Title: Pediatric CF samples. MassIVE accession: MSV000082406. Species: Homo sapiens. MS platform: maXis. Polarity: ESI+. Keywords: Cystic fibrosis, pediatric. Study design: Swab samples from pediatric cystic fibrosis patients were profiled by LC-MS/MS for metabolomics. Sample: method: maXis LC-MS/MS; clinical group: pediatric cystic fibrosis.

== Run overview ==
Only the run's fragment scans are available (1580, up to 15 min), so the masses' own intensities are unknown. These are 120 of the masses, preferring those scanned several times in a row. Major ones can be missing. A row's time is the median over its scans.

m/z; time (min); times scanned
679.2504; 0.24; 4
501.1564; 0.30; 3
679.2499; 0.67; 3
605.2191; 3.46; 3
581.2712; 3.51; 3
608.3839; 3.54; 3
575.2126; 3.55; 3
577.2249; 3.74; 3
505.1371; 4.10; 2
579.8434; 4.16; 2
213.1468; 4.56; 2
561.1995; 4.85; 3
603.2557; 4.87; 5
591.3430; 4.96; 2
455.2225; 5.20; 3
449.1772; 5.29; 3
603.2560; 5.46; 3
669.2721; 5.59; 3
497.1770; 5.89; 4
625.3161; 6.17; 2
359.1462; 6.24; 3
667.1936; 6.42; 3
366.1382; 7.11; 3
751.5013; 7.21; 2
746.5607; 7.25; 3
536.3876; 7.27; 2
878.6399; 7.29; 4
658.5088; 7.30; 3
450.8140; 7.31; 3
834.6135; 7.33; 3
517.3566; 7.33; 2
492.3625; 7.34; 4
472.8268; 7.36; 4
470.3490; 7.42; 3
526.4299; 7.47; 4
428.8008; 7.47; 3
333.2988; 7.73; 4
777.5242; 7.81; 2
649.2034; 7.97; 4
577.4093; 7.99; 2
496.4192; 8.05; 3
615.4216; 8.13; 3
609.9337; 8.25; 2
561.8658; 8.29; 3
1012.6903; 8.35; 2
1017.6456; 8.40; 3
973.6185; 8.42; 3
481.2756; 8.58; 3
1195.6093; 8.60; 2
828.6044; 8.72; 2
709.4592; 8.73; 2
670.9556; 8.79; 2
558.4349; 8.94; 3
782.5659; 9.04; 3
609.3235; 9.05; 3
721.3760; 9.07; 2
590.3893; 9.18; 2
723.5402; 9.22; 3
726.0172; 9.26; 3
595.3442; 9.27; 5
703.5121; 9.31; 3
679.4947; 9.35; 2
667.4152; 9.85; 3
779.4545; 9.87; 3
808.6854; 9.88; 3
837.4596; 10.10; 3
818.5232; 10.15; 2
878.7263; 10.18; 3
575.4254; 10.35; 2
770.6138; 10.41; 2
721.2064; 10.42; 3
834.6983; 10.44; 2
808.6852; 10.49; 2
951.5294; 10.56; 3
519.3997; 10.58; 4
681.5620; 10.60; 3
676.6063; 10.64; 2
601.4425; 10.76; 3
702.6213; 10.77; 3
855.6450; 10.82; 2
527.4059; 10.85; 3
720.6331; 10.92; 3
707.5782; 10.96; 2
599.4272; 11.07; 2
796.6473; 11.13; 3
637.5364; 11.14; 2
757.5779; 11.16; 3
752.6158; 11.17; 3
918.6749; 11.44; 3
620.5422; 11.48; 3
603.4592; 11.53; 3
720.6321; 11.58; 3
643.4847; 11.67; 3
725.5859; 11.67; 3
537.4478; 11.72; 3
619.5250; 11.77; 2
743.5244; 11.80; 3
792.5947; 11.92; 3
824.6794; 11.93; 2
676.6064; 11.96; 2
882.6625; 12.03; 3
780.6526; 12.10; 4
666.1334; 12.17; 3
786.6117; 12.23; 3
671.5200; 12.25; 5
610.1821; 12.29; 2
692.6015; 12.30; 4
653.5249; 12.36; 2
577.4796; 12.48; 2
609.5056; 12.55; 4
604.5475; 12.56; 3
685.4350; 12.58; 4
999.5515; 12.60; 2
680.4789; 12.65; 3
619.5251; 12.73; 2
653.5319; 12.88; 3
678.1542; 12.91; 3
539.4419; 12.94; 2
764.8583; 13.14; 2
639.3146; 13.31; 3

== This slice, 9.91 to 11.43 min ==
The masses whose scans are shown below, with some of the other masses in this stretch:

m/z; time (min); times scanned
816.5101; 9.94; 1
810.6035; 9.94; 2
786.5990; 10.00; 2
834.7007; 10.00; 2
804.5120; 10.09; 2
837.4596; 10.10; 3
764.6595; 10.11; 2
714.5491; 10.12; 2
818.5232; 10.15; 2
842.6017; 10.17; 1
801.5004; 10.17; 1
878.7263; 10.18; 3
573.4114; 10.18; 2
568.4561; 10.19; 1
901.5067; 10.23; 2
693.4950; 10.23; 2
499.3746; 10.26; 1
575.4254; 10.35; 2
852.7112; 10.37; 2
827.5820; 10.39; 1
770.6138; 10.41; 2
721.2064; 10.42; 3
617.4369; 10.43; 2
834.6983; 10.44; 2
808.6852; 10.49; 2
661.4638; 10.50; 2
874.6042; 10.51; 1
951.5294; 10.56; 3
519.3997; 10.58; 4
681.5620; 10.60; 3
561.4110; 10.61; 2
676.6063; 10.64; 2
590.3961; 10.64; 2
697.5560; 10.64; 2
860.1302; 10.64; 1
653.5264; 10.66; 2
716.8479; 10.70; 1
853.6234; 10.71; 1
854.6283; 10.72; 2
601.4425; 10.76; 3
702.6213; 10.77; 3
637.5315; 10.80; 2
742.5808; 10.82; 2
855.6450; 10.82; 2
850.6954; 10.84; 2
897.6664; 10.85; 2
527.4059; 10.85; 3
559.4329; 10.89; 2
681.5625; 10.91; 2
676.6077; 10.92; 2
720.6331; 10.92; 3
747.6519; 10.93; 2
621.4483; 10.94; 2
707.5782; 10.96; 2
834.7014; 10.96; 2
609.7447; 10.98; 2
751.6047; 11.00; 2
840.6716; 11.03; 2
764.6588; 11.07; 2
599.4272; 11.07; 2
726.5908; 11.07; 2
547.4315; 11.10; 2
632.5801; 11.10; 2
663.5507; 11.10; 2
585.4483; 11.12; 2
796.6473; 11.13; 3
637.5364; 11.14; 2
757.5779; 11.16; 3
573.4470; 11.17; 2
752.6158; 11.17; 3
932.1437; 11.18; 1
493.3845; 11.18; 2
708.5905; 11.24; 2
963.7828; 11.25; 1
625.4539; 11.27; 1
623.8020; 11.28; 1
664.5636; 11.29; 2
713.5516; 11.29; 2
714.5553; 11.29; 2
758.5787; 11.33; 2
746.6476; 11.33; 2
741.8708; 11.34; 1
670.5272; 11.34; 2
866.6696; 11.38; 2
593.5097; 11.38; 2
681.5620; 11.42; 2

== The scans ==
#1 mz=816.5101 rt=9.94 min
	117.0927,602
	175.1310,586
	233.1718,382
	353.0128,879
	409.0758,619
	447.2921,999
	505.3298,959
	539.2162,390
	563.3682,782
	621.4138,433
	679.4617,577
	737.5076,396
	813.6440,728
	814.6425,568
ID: Ion formula probably C42H74NO14+. A better scan would help confirm this.

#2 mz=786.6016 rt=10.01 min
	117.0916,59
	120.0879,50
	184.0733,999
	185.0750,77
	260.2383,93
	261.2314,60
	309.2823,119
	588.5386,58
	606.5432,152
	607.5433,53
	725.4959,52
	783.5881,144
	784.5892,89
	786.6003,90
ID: PC 36:2, C44H84NO8P, [M+H]+; phosphatidylcholine by its class-specific fragments.
Annotated peaks: 117.0916 C6H13O2+ | 184.0733 C5H15NO4P+ | 606.5432 C38H72NO4+ (loss of C6H13O4P) | 786.6003 C44H85NO8P+ precursor

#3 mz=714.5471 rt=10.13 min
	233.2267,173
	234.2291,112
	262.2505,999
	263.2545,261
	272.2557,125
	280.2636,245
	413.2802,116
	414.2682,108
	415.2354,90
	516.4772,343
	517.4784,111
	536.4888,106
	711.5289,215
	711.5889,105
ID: Ion formula probably C40H76NO9+.

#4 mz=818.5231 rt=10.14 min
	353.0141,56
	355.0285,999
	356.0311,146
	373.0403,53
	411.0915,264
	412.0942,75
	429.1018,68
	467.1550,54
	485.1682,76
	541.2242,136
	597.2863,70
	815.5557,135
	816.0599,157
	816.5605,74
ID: Ion formula probably C42H76NO14+. Another ion of the same compound would help confirm this.
Annotated peaks: 353.0141 C14H9O11+ | 355.0285 C14H11O11+ | 373.0403 C14H13O12+ | 411.0915 C18H19O11+ | 429.1018 C18H21O12+

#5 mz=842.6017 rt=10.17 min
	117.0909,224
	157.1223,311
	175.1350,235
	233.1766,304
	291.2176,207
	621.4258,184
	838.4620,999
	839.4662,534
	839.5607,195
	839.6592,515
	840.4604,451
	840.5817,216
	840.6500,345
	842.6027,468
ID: Fragments with one fitting formula: 157.1223 C9H17O2+, 117.0909 C6H13O2+.

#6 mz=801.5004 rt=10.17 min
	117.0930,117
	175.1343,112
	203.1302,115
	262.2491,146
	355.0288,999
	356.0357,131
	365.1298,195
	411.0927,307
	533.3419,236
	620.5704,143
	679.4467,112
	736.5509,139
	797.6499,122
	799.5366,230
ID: Ion formula probably C42H73O14+. A better scan would help confirm this.
Annotated peaks: 355.0288 C14H11O11+ | 356.0357 C14H12O11+• | 411.0927 C18H19O11+

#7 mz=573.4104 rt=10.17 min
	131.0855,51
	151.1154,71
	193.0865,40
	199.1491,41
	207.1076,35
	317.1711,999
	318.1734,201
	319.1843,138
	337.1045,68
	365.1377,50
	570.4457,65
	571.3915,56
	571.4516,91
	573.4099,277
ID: Ion formula probably C33H58NaO6+. A better scan would help confirm this.
Annotated peaks: 131.0855 C10H11+ | 317.1711 C17H26NaO4+ | 573.4099 C33H58NaO6+ precursor

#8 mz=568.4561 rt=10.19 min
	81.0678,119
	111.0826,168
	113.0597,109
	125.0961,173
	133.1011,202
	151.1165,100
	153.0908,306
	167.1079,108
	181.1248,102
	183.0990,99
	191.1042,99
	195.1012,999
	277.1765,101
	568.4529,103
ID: Ion formula probably C33H62NO6+.
Annotated peaks: 113.0597 C6H9O2+ | 125.0961 C8H13O+ | 133.1011 C10H13+ | 153.0908 C9H13O2+ | 195.1012 C11H15O3+ | 568.4529 C33H62NO6+ precursor

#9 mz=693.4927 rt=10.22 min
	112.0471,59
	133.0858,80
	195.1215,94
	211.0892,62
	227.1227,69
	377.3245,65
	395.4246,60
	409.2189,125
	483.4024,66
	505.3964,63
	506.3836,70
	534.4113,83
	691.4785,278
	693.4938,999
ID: Fragments with one fitting formula: 133.0858 C6H13O3+. Possible markers: 133.0858 (polyethylene glycol unit).

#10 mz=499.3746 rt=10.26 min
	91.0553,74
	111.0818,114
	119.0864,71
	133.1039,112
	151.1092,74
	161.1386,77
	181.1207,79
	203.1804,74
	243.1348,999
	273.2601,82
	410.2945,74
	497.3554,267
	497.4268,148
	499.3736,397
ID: Ion formula probably C30H52NaO4+.
Annotated peaks: 151.1092 C8H16NaO+ | 243.1348 C14H20NaO2+ | 499.3736 C30H52NaO4+ precursor
Chance of each structure for C30H52O4 [M+Na]+: Panaxatriol, CC1(C)CCCC(C)(C2CCC3(C)C2C(O)CC2C4(C)CCC(O)C(C)(C)C4C(O)CC23C)O1: 0.19 | not listed: 0.81

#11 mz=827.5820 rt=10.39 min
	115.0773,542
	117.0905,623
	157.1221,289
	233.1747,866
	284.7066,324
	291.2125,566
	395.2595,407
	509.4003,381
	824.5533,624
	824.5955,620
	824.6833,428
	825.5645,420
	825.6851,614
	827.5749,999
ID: Fragments with one fitting formula: 157.1221 C9H17O2+.

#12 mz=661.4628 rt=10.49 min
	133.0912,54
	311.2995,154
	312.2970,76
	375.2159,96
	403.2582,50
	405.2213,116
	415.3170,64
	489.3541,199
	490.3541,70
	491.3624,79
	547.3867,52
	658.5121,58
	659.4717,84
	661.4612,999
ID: No annotation.

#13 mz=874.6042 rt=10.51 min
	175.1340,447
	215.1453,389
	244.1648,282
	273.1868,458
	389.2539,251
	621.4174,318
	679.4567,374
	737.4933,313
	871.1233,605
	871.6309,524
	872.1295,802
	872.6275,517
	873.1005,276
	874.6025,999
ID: Not annotated.

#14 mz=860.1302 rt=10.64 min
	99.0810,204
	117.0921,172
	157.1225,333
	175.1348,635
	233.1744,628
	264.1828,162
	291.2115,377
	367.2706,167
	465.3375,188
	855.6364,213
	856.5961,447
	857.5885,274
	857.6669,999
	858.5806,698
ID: Fragments with one fitting formula: 157.1225 C9H17O2+, 99.0810 C6H11O+.

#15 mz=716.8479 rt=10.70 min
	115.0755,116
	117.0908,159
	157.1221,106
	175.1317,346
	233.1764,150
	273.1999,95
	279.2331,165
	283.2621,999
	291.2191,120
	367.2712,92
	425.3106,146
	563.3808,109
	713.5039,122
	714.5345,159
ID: Fragments with one fitting formula: 157.1221 C9H17O2+, 117.0908 C6H13O2+, 115.0755 C6H11O2+.

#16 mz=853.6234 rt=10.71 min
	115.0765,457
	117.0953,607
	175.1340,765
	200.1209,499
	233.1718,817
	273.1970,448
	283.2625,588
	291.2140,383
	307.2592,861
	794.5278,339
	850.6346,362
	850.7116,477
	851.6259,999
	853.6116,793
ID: Unassigned.

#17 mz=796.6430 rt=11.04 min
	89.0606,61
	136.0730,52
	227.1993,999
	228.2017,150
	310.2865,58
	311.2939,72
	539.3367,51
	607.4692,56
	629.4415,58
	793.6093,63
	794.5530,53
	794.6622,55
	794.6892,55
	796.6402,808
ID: Ion formula probably C50H86NO6+.
Annotated peaks: 227.1993 C14H27O2+ | 311.2939 C20H39O2+ | 607.4692 C40H63O4+ (loss of C10H23NO2) | 796.6402 C50H86NO6+ precursor

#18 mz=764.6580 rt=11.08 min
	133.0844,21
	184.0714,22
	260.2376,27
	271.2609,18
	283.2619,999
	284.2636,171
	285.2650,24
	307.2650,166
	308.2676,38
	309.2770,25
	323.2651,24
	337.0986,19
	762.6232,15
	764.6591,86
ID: Ion formula probably C43H90NO9+.
Annotated peaks: 283.2619 C18H35O2+ | 764.6591 C43H90NO9+ precursor
Chance of each structure for C43H86O9 [M+NH4]+: CCCCCCCCCCCCCCCC(=O)OCCOCCOCCOCCOCCOCCOCCOCCCCCCCCCCCCC: 0.48 | not listed: 0.52

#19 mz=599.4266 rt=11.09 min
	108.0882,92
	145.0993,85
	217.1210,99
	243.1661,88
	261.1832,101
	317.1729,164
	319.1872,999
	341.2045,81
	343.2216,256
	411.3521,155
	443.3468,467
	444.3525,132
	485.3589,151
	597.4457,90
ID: Ion formula probably C35H60NaO6+.
Annotated peaks: 217.1210 C14H17O2+ | 261.1832 C17H25O2+ | 319.1872 C17H28NaO4+ | 343.2216 C20H32NaO3+ | 443.3468 C27H48NaO3+ (loss of C8H12O3)

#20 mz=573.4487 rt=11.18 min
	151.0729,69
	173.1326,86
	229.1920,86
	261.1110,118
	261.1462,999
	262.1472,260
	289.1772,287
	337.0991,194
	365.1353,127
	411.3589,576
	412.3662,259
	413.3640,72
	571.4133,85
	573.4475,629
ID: The ion is C36H61O5+. A better scan would help confirm this.

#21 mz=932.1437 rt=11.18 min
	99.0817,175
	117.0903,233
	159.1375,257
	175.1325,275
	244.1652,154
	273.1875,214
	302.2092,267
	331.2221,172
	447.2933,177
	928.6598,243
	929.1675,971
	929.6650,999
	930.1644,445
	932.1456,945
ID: Fragments with one fitting formula: 159.1375 C9H19O2+.

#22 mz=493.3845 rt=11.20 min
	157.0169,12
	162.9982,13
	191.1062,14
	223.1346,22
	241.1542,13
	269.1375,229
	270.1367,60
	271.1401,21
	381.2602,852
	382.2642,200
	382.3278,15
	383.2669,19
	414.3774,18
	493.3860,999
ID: Likely formula C28H54O5 ([M+Na]+, ion C28H54NaO5+). A better scan would help confirm this.
Annotated peaks: 381.2602 C20H38NaO5+ (loss of C8H16) | 493.3860 C28H54NaO5+ precursor

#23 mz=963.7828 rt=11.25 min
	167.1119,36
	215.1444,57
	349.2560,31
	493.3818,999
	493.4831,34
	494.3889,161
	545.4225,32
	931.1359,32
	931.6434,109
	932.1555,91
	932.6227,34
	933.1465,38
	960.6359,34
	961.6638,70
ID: Appears at about the same time as scan 22, and together they fit one molecule, C28H54O5, as [M+Na]+ there and [2M+Na]+ here. That would make the ion C56H108NaO10+.
Annotated peaks: 493.3818 C37H49+

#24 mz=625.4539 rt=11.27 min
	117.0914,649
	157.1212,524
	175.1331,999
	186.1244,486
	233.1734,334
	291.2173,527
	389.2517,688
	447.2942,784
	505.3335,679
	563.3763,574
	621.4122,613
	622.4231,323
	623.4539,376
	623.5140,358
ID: Fragments with one fitting formula: 117.0914 C6H13O2+.

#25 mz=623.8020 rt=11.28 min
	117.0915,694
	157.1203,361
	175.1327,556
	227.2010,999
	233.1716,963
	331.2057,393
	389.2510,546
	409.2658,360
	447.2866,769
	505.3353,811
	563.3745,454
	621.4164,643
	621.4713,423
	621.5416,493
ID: Fragments with one fitting formula: 117.0915 C6H13O2+.

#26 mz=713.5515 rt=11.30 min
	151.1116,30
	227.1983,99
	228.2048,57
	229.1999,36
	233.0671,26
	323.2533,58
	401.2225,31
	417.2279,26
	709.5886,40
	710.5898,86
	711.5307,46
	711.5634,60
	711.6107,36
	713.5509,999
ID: Fragments with one fitting formula: 151.1116 C10H15O+.

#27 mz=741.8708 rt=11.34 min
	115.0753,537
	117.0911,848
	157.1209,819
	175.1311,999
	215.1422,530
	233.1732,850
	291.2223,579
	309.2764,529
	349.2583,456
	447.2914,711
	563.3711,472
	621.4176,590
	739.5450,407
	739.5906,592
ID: Fragments with one fitting formula: 117.0911 C6H13O2+, 115.0753 C6H11O2+.

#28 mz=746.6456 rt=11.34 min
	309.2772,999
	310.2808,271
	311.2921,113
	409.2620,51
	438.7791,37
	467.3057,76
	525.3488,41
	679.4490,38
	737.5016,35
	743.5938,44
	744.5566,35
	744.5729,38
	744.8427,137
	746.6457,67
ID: Candidate ion formulas, none certain: C43H88NO8+ 0.10.

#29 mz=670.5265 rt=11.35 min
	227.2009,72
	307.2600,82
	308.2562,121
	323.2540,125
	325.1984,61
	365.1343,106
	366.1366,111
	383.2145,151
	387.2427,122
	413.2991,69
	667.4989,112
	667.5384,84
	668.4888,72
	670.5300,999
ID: No annotation.

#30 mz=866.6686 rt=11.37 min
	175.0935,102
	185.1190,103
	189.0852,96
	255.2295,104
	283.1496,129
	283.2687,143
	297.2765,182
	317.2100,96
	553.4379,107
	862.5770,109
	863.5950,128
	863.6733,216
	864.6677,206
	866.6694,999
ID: Ion formula probably C48H93NNaO10+. Another ion of the same compound would help confirm this.

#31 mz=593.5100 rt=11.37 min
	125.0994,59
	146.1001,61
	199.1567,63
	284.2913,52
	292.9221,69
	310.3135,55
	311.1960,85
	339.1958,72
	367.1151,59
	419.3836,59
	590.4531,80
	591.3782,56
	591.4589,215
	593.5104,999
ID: Ion formula probably C35H70NaO5+. Another ion of the same compound would help confirm this.

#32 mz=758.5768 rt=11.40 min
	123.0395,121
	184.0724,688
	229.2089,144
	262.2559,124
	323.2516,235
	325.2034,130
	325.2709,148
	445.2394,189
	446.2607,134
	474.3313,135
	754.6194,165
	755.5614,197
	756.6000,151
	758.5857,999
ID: No confident match or formula.

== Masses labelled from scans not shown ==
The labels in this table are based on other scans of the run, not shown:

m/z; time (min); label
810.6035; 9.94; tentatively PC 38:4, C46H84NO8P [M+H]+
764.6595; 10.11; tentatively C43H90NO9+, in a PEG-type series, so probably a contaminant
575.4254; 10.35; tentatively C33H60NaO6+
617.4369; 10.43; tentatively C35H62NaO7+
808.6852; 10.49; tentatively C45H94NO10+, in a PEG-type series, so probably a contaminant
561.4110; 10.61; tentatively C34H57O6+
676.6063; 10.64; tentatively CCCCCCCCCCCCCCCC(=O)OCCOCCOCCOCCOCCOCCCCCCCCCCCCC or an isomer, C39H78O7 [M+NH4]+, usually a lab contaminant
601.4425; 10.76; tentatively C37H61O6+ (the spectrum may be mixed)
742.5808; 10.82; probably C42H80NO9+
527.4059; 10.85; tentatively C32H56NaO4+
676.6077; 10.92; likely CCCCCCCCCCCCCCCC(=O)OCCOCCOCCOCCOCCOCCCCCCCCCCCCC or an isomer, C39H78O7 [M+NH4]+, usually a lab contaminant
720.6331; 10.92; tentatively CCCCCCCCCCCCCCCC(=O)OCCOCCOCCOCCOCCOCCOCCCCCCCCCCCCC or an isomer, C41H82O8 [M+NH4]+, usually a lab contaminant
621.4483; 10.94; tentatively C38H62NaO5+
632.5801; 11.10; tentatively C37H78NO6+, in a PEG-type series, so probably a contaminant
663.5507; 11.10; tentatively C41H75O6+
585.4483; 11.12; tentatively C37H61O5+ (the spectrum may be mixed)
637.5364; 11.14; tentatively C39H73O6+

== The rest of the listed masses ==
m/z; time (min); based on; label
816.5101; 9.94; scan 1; tentatively C42H74NO14+
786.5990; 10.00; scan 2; PC 36:2, C44H84NO8P [M+H]+
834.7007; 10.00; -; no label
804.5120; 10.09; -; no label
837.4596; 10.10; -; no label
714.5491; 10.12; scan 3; tentatively C40H76NO9+
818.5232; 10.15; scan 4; tentatively C42H76NO14+
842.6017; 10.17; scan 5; no label
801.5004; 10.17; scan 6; tentatively C42H73O14+
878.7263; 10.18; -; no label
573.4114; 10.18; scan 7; tentatively C33H58NaO6+
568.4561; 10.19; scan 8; tentatively C33H62NO6+
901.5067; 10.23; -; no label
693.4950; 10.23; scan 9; no label
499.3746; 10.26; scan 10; tentatively C30H52NaO4+
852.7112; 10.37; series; likely a PEG-type polymer or detergent, in a series 44.026 Da apart in neutral mass
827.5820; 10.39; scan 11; no label
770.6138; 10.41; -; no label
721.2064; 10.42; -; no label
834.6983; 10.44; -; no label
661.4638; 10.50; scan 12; no label
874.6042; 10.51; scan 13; no label
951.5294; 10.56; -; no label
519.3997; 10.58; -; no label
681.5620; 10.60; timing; probably [M+Na]+ of the molecule that gives 676.6063 (C39H78O7), usually a lab contaminant
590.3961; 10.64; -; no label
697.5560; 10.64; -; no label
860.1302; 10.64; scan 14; no label
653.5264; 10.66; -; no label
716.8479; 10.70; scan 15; no label
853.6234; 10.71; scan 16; no label
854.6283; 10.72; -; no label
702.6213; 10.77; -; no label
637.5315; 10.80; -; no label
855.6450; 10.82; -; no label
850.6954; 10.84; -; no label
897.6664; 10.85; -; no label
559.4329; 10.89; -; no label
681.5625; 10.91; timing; probably [M+Na]+ of the molecule that gives 676.6077 (C39H78O7), usually a lab contaminant
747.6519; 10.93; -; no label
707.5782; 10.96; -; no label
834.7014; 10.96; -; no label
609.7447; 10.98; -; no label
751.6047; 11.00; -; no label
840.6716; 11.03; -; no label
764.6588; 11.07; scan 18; tentatively C43H90NO9+, in a PEG-type series, so probably a contaminant
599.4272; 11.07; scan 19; tentatively C35H60NaO6+
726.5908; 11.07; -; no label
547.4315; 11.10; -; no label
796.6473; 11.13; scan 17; tentatively C50H86NO6+
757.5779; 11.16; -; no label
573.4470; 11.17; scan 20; probably C36H61O5+
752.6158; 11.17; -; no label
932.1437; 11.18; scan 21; no label
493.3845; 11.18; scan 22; probably C28H54O5 [M+Na]+
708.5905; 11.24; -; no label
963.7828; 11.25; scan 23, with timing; probably [2M+Na]+ of the molecule that gives 493.3845 (C28H54O5)
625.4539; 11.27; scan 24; no label
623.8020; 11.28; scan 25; no label
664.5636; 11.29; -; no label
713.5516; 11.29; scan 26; no label
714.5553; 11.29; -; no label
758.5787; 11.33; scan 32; no label
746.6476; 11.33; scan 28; no label
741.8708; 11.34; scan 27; no label
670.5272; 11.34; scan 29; no label
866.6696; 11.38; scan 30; tentatively C48H93NNaO10+
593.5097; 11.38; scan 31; tentatively C35H70NaO5+
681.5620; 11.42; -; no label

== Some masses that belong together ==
- At 10.64 min, 2 masses probably come from one molecule, tentatively CCCCCCCCCCCCCCCC(=O)OCCOCCOCCOCCOCCOCCCCCCCCCCCCC or an isomer (C39H78O7), usually a lab contaminant: 676.6063 [M+NH4]+ and 681.5620 [M+Na]+.
- At 10.92 min, 2 masses probably come from one molecule, likely CCCCCCCCCCCCCCCC(=O)OCCOCCOCCOCCOCCOCCCCCCCCCCCCC or an isomer (C39H78O7), usually a lab contaminant: 676.6077 [M+NH4]+ and 681.5625 [M+Na]+.
- At 11.18 min, 2 masses probably come from one molecule, C28H54O5: 493.3845 [M+Na]+ and 963.7828 [2M+Na]+.